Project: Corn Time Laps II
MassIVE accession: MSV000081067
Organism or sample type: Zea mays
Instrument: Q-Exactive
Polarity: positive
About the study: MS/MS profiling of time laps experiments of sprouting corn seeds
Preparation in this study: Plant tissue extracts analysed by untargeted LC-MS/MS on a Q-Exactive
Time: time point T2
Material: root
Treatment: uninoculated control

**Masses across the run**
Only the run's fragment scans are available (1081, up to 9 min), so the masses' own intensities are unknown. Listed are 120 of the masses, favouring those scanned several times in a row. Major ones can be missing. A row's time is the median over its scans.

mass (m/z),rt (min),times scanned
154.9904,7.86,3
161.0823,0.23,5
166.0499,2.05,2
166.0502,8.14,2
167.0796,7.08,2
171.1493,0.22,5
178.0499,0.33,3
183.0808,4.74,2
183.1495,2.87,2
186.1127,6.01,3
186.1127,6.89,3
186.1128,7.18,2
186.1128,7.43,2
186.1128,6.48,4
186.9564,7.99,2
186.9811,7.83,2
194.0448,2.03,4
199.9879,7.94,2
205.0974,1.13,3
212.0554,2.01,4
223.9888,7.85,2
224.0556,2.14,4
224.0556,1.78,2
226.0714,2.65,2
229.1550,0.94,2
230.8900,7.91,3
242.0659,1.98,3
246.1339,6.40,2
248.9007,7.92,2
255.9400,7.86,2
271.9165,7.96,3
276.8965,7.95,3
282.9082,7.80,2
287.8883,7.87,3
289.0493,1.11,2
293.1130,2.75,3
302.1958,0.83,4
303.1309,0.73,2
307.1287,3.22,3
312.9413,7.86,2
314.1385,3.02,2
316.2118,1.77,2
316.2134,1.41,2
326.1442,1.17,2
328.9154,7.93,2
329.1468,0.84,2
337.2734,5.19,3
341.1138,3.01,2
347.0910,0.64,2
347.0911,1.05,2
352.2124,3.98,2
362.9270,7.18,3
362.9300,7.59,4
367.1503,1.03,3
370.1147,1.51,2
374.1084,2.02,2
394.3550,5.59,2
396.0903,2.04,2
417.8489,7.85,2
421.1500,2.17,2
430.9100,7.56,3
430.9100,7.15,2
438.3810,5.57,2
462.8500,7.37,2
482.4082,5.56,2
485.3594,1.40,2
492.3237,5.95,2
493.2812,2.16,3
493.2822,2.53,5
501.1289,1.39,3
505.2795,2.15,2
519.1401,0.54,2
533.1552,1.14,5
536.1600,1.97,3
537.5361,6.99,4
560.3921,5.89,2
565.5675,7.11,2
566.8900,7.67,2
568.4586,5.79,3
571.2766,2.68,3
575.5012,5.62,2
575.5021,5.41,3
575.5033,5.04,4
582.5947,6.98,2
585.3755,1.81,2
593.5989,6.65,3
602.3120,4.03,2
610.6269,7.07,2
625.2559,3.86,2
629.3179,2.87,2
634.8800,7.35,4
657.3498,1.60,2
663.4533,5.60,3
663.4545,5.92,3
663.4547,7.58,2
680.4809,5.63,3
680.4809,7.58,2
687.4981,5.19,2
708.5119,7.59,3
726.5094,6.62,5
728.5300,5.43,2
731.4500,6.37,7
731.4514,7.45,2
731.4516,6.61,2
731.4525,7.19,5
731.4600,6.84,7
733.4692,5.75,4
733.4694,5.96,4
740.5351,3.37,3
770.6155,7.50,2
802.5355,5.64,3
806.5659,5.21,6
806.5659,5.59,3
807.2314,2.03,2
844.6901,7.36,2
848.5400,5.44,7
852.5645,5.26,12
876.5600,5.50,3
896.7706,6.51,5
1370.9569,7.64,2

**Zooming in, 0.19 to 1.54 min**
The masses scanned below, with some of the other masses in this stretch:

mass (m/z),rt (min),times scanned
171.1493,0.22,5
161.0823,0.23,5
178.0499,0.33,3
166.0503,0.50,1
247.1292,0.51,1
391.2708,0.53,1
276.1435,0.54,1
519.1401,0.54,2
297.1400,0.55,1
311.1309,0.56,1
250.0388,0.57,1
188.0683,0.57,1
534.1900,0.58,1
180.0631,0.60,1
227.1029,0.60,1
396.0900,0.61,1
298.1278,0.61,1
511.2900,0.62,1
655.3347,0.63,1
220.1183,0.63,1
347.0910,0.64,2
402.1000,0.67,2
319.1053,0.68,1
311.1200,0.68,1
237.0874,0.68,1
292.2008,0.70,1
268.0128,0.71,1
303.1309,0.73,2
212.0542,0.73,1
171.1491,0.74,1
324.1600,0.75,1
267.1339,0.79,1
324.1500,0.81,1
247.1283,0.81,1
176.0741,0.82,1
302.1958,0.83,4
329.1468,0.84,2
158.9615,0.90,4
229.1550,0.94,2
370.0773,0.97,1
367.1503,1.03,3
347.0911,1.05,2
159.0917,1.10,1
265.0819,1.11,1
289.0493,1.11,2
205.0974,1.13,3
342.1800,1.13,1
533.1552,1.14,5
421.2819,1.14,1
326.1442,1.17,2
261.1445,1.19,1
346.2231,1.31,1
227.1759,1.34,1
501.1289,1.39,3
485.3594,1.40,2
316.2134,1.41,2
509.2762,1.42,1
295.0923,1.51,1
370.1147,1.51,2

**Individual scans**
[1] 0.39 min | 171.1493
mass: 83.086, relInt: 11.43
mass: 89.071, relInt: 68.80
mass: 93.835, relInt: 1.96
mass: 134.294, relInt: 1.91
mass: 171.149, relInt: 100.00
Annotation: Ion C9H19N2O+, likely [M+H]+ of C9H18N2O; structure open. Confidence 0.93.
Assigned peaks:
  83.086 C6H11+ (C3H8N2O lost)
  89.071 C3H9N2O+ (C6H10 lost)
  171.149 precursor
Structure candidates for C9H18N2O [M+H]+, most likely first:
  2-amino-N-cyclohexylpropanamide, CC(N)C(=O)NC1CCCCC1 (0.04)
  2-(methylamino)-N-(1-methylcyclopentyl)acetamide, CNCC(=O)NC1(C)CCCC1 (0.04)
  1-Cyclohexyl-3-ethylurea, CCNC(=O)NC1CCCCC1 (0.04)
  something else (0.88)

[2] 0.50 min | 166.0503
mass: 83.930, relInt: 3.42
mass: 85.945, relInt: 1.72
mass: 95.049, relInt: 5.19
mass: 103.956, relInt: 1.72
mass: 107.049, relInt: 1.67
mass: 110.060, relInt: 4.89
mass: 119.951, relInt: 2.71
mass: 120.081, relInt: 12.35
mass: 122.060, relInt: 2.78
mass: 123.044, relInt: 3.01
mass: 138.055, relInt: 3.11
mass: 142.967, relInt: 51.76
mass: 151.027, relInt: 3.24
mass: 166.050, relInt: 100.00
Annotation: Ion formula C8H8NO3+; adduct and structure open.

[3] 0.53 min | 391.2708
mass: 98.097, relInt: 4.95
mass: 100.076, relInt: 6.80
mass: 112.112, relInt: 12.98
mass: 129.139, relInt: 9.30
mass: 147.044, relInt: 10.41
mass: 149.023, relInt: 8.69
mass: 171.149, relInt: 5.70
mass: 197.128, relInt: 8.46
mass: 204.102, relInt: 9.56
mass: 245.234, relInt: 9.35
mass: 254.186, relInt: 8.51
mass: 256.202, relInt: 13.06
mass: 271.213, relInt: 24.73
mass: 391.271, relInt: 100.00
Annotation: Ion C21H35N4O3+, likely [M+H]+ of C21H34N4O3; structure open. Confidence 0.72.
Assigned peaks:
  98.097 C6H12N+
  100.076 C5H10NO+
  112.112 C7H14N+
  129.139 C7H17N2+
  147.044 C9H7O2+
  149.023 C8H5O3+
  171.149 C9H19N2O+
  197.128 C10H17N2O2+
  204.102 C12H14NO2+
  245.234 C12H29N4O+
  254.186 C13H24N3O2+
  256.202 C13H26N3O2+
  271.213 C13H27N4O2+
  391.271 precursor

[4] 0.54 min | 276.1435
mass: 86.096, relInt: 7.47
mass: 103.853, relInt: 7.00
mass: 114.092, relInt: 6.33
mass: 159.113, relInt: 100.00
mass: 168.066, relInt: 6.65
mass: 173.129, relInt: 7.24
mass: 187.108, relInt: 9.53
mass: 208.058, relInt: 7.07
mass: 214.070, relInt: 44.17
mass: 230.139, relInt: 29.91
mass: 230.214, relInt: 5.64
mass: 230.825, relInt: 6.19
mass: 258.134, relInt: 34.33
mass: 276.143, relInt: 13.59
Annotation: Losses from the precursor: H2O to 258.134, CH2O2 to 230.139. By mass alone: 159.113 C7H15N2O2+, 114.092 C6H12NO+, 86.096 C5H12N+.

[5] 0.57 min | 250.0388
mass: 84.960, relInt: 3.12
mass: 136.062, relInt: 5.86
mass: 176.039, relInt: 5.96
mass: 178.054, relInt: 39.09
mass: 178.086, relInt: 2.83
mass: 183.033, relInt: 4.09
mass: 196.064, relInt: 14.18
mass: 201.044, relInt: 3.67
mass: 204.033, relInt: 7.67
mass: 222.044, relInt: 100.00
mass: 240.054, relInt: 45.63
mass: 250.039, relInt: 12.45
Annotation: Reads as calcium adduct ion (CaC10H12NO4+). Confidence 0.94.

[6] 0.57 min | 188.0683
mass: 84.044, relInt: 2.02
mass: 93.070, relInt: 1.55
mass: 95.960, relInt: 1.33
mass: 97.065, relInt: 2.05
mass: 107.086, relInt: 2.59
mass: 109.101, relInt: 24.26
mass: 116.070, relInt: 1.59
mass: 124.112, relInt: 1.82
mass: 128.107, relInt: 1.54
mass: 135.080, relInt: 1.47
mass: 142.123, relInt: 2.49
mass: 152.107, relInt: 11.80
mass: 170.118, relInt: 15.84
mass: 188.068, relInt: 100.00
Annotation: Ion formula C9H11NNaO2+; adduct and structure open. Another ion of the same compound would help confirm this.

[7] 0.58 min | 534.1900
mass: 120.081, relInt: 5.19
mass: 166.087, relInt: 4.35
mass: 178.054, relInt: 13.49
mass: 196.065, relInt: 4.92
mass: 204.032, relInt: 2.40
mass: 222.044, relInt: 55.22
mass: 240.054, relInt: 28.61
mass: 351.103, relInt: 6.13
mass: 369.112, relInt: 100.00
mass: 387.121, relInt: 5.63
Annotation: By mass alone: 120.081 C8H10N+. Tentative formulas, best first: C25H32N3O8S+, score 0.14.

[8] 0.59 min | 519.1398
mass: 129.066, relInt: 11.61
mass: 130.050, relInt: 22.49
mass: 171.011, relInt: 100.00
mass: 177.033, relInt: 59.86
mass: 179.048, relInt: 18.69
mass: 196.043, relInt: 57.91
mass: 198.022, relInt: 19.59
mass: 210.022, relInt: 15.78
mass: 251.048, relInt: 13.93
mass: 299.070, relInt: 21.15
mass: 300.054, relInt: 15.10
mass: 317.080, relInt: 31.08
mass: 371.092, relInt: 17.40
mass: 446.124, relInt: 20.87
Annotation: Ion C19H27N4O11S+, likely [M+H]+ of C19H26N4O11S; structure open. Confidence 0.81.
Assigned peaks:
  129.066 C5H9N2O2+
  130.050 C5H8NO3+
  171.011 C7H7O3S+
  196.043 C9H10NO2S+
  198.022 C8H8NO3S+
  210.022 C9H8NO3S+
  299.070 C12H15N2O5S+
  300.054 C12H14NO6S+
  317.080 C12H17N2O6S+
  371.092 C15H19N2O7S+
  446.124 C17H24N3O9S+ (C2H3NO2 lost)

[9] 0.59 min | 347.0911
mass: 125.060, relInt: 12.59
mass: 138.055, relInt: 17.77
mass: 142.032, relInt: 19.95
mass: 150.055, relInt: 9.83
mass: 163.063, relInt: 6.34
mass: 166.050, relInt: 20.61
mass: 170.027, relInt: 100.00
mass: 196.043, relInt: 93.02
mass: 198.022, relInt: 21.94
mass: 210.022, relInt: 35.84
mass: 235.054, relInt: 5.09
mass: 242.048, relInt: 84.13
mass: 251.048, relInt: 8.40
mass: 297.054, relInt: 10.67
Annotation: Ion C13H19N2O7S+, likely [M+H]+ of C13H18N2O7S; structure open. Confidence 0.86.
Assigned peaks:
  125.060 C7H9O2+
  138.055 C7H8NO2+
  142.032 C6H8NOS+
  150.055 C8H8NO2+
  166.050 C8H8NO3+
  170.027 C7H8NO2S+
  196.043 C9H10NO2S+
  198.022 C8H8NO3S+
  210.022 C9H8NO3S+
  235.054 C11H11N2O2S+
  242.048 C10H12NO4S+
  251.048 C11H11N2O3S+
  297.054 C12H13N2O5S+

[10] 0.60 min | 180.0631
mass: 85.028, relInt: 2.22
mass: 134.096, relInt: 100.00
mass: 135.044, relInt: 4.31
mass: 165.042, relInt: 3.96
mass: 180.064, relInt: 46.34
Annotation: Ion formula C7H11NNaO3+; adduct and structure open. Another ion of the same compound would help confirm this. Much of the strong signal is not assigned to this ion.

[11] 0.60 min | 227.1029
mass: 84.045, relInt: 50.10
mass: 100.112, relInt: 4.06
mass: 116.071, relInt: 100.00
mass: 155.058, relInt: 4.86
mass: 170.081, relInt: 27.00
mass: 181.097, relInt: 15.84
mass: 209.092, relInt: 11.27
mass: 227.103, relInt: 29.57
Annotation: [M+H]+ of C10H14N2O4; a weak lead is PyroGlu-Pro, O=C1CCC(C(=O)N2CCCC2C(=O)O)N1 or something close to it. Confidence 0.52. Likely class: Carboxylic acids and derivatives.
Assigned peaks:
  84.045 C4H6NO+
  116.071 C5H10NO2+
  170.081 C8H12NO3+ (C2H3NO lost)
  181.097 C9H13N2O2+ (CH2O2 lost)
  209.092 C10H13N2O3+ (H2O lost)
  227.103 precursor

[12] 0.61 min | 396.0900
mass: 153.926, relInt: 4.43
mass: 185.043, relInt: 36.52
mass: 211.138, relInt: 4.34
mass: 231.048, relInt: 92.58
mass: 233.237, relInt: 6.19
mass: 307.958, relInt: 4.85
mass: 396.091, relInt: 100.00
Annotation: [M+Na]+ of C15H19NO10; probably DIMBOA + O-Hex, COc1ccc2c(c1)OC(OC1OC(CO)C(O)C(O)C1O)C(=O)N2O or a near isomer. A better scan would help confirm this. Confidence 0.80.
Assigned peaks:
  185.043 C6H10NaO5+
  231.048 C7H12NaO7+
  396.091 precursor

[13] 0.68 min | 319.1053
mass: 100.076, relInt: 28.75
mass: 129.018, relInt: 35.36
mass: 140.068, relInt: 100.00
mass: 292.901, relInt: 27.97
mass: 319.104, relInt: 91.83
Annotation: Tentative composition C14H20KN2O4+. Another ion of the same compound would help confirm this.

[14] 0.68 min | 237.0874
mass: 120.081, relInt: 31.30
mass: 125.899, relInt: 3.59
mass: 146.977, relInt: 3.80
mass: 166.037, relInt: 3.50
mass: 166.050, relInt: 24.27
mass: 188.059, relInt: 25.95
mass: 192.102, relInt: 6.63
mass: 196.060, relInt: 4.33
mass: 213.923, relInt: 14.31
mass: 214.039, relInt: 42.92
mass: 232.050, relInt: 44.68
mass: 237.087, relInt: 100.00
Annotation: Ion formula C11H13N2O4+; adduct and structure open. A better scan would help confirm this.

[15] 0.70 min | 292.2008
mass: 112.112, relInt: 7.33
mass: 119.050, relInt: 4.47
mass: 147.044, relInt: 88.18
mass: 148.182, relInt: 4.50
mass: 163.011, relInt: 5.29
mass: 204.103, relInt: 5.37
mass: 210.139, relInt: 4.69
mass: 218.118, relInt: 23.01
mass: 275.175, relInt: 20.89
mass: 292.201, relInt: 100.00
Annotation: Tentatively p-Coumaroyl spermidine, NCCCNCCCCNC(=O)C=Cc1ccc(O)cc1 (C16H25N3O2, [M+H]+). Confidence 0.68.
Assigned peaks:
  112.112 C7H14N+
  119.050 C8H7O+
  147.044 C9H7O2+
  204.103 C12H14NO2+ (C4H12N2 lost)
  218.118 C13H16NO2+ (C3H10N2 lost)
  275.175 C16H23N2O2+ (NH3 lost)
  292.201 precursor
Structure candidates for C16H25N3O2 [M+H]+, most likely first:
  p-Coumaroyl spermidine, NCCCNCCCCNC(=O)C=Cc1ccc(O)cc1 (0.68)
  something else (0.32)

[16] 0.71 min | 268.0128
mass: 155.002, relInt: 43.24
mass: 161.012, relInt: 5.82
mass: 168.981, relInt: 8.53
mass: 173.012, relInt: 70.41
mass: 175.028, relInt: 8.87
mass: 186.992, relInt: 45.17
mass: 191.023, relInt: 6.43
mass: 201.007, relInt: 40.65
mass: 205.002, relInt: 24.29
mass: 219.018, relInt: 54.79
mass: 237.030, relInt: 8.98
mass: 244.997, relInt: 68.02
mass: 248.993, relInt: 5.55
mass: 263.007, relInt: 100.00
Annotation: Likely metal adduct ion. Confidence 0.83.

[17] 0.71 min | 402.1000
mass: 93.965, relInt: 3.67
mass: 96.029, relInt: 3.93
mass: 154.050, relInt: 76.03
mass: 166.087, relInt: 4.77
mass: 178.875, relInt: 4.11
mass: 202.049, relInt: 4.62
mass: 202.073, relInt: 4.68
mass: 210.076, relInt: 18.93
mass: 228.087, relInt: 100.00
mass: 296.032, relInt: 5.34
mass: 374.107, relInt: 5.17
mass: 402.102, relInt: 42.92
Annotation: By mass alone: 154.050 C7H8NO3+. Tentative formulas, best first: C12H24N3O8S2+, score 0.11.

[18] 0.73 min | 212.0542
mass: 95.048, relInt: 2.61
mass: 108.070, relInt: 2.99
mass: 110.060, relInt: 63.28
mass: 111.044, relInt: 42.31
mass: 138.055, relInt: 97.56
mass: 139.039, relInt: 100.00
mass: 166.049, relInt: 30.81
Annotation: Likely DIMBOA, COc1ccc2c(c1)OC(O)C(=O)N2O (C9H9NO5, [M+H]+). Confidence 0.74.
Assigned peaks:
  110.060 C6H8NO+
  111.044 C6H7O2+
  138.055 C7H8NO2+ (C2H2O3 lost)
  139.039 C7H7O3+ (C2H3NO2 lost)
  166.049 C8H8NO3+ (CH2O2 lost)
Structure candidates for C9H9NO5 [M+H]+, most likely first:
  DIMBOA, COc1ccc2c(c1)OC(O)C(=O)N2O (0.74)
  2,5-dihydroxy-7-methoxy-4H-1,4-benzoxazin-3-one, COc1cc(O)c2c(c1)OC(O)C(=O)N2 (0.03)
  something else (0.23)

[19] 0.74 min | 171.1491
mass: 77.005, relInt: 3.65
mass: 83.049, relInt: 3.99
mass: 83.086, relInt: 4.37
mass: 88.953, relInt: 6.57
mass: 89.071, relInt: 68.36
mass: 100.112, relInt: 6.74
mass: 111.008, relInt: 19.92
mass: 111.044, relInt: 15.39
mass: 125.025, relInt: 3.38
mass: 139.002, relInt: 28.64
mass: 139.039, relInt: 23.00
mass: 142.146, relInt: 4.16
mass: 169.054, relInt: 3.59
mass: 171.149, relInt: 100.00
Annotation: Ion C9H19N2O+, likely [M+H]+ of C9H18N2O; structure open.

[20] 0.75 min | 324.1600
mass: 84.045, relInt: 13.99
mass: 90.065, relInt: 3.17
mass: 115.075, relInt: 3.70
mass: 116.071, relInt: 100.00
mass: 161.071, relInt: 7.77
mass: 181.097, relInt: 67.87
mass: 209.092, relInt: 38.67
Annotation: By mass alone: 116.071 C5H10NO2+, 84.045 C4H6NO+.

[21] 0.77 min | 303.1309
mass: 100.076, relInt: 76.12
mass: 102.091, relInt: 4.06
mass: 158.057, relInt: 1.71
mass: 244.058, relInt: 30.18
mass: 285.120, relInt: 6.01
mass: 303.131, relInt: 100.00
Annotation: Tentative composition C14H20N2NaO4+. A better scan would help confirm this. Confidence 0.62.
Assigned peaks:
  100.076 C5H10NO+
  102.091 C5H12NO+
  244.058 C11H11NNaO4+ (C3H9N lost)
  285.120 C14H18N2NaO3+ (H2O lost)
  303.131 precursor

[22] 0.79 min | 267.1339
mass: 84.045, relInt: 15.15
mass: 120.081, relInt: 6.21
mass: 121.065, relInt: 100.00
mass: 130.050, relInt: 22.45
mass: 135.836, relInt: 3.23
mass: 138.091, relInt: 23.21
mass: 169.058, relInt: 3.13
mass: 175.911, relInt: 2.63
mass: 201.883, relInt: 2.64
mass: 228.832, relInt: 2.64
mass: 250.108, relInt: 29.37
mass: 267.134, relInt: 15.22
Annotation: Likely gamma-glutamyltyramine, NC(CCC(=O)NCCc1ccc(O)cc1)C(=O)O (C13H18N2O4, [M+H]+). Confidence 0.71.
Assigned peaks:
  84.045 C4H6NO+
  120.081 C8H10N+
  121.065 C8H9O+
  130.050 C5H8NO3+
  138.091 C8H12NO+
  250.108 C13H16NO4+ (NH3 lost)
  267.134 precursor
Structure candidates for C13H18N2O4 [M+H]+, most likely first:
  gamma-glutamyltyramine, NC(CCC(=O)NCCc1ccc(O)cc1)C(=O)O (0.71)
  NC(=O)CCC(NCCc1ccc(O)cc1)C(=O)O (0.03)
  something else (0.26)

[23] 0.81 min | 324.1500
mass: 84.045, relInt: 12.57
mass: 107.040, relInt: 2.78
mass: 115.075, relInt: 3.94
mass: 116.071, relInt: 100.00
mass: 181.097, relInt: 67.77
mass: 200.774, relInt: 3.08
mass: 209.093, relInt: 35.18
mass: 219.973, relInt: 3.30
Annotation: By mass alone: 116.071 C5H10NO2+, 84.045 C4H6NO+.

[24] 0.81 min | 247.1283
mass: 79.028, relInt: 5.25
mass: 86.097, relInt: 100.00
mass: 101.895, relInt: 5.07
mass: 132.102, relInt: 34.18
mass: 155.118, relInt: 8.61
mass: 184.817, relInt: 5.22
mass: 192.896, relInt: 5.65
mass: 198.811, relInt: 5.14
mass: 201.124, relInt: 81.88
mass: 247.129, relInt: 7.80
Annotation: Ion C10H19N2O5+, likely [M+H]+ of C10H18N2O5; structure open. Confidence 0.96.
Assigned peaks:
  86.097 C5H12N+
  132.102 C6H14NO2+
  155.118 C8H15N2O+ (C2H4O4 lost)
  201.124 C9H17N2O3+ (CH2O2 lost)
  247.129 precursor
Structure candidates for C10H18N2O5 [M+H]+, most likely first:
  beta-Aspartylleucine, CC(C)CC(NC(=O)CC(N)C(=O)O)C(=O)O (0.43)
  Asp-Ile, CCC(C)C(NC(=O)C(N)CC(=O)O)C(=O)O (0.03)
  something else (0.54)

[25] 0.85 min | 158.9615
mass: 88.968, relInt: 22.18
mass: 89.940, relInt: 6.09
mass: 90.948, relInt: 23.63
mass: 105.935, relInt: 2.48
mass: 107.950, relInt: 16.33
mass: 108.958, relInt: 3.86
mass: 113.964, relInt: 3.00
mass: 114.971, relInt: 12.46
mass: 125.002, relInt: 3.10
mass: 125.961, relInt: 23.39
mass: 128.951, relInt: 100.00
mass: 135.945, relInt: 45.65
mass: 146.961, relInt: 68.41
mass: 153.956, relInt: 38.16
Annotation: Likely salt cluster ion. Confidence 0.80.

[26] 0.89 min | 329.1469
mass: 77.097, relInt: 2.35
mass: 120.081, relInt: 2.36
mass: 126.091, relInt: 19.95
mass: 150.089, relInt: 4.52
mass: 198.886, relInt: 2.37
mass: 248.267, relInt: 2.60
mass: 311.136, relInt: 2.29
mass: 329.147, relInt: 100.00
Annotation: Ion formula C16H22N2NaO4+; adduct and structure open. Confidence 0.91.
Assigned peaks:
  120.081 C8H10N+
  126.091 C7H12NO+
  150.089 C7H13NNaO+
  311.136 C16H20N2NaO3+ (H2O lost)
  329.147 precursor

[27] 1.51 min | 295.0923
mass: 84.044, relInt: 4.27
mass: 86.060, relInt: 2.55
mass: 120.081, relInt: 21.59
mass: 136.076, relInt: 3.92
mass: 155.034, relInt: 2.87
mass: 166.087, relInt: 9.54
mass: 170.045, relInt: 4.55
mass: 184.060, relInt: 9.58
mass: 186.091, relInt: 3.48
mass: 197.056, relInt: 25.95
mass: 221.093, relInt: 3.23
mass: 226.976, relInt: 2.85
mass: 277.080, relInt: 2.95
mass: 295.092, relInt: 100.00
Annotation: Ion C13H15N2O6+, likely [M+H]+ of C13H14N2O6; structure open. Confidence 0.75.
Assigned peaks:
  84.044 C4H6NO+
  86.060 C4H8NO+
  120.081 C8H10N+
  136.076 C8H10NO+
  155.034 C7H7O4+
  166.087 C9H12NO2+
  170.045 C7H8NO4+
  184.060 C8H10NO4+
  186.091 C12H12NO+
  197.056 C8H9N2O4+ (C5H6O2 lost)
  221.093 C11H13N2O3+ (C2H2O3 lost)
  295.092 precursor

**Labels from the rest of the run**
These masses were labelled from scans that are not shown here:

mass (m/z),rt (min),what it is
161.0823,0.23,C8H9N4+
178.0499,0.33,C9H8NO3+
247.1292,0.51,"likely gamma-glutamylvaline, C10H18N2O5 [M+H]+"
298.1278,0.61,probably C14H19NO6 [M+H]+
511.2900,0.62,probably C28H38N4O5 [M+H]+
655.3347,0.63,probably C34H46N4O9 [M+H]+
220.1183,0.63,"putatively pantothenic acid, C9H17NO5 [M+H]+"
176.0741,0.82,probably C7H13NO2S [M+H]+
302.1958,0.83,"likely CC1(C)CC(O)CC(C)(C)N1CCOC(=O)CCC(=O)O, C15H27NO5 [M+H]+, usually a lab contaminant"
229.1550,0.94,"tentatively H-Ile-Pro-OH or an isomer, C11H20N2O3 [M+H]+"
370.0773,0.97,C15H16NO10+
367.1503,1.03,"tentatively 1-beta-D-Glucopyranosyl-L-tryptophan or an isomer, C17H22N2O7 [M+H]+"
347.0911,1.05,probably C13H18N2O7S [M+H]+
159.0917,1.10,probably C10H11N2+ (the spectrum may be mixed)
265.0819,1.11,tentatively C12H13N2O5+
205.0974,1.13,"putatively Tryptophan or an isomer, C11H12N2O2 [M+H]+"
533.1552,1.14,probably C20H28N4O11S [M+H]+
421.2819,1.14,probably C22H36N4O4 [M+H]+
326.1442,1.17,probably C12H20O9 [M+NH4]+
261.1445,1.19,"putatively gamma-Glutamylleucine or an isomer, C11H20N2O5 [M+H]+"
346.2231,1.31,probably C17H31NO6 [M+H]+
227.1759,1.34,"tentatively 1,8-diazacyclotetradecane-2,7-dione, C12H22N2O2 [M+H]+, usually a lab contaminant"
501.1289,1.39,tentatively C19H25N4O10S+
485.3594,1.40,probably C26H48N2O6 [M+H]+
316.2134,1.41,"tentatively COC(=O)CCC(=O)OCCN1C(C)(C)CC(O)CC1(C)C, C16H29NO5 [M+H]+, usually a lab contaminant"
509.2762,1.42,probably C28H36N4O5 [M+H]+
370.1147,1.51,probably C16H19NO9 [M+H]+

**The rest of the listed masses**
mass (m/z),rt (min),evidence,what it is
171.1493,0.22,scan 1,probably C9H18N2O [M+H]+
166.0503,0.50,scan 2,probably C8H8NO3+
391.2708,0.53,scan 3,probably C21H34N4O3 [M+H]+
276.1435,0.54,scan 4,no label
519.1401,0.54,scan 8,probably C19H26N4O11S [M+H]+
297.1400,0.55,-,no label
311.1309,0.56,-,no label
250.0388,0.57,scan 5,probably a calcium adduct ion
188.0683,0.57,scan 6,probably C9H11NNaO2+
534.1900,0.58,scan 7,no label
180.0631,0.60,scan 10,probably C7H11NNaO3+ (the spectrum may be mixed)
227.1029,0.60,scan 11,"tentatively PyroGlu-Pro or an isomer, C10H14N2O4 [M+H]+"
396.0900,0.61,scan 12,"likely DIMBOA + O-Hex or an isomer, C15H19NO10 [M+Na]+"
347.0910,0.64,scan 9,probably C13H18N2O7S [M+H]+
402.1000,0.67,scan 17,no label
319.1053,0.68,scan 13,tentatively C14H20KN2O4+
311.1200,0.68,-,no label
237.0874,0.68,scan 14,probably C11H13N2O4+
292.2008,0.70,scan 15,"tentatively p-Coumaroyl spermidine, C16H25N3O2 [M+H]+"
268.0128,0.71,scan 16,probably a metal adduct ion
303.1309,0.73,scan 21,tentatively C14H20N2NaO4+
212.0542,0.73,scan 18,"likely DIMBOA, C9H9NO5 [M+H]+"
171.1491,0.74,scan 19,probably C9H18N2O [M+H]+
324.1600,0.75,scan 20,no label
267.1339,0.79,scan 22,"likely gamma-glutamyltyramine, C13H18N2O4 [M+H]+"
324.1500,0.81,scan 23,no label
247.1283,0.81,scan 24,probably C10H18N2O5 [M+H]+
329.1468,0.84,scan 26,C16H22N2NaO4+
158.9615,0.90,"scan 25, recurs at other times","probably a salt cluster ion (perhaps background, or a peak's tail)"
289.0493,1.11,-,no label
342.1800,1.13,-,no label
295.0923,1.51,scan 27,probably C13H14N2O6 [M+H]+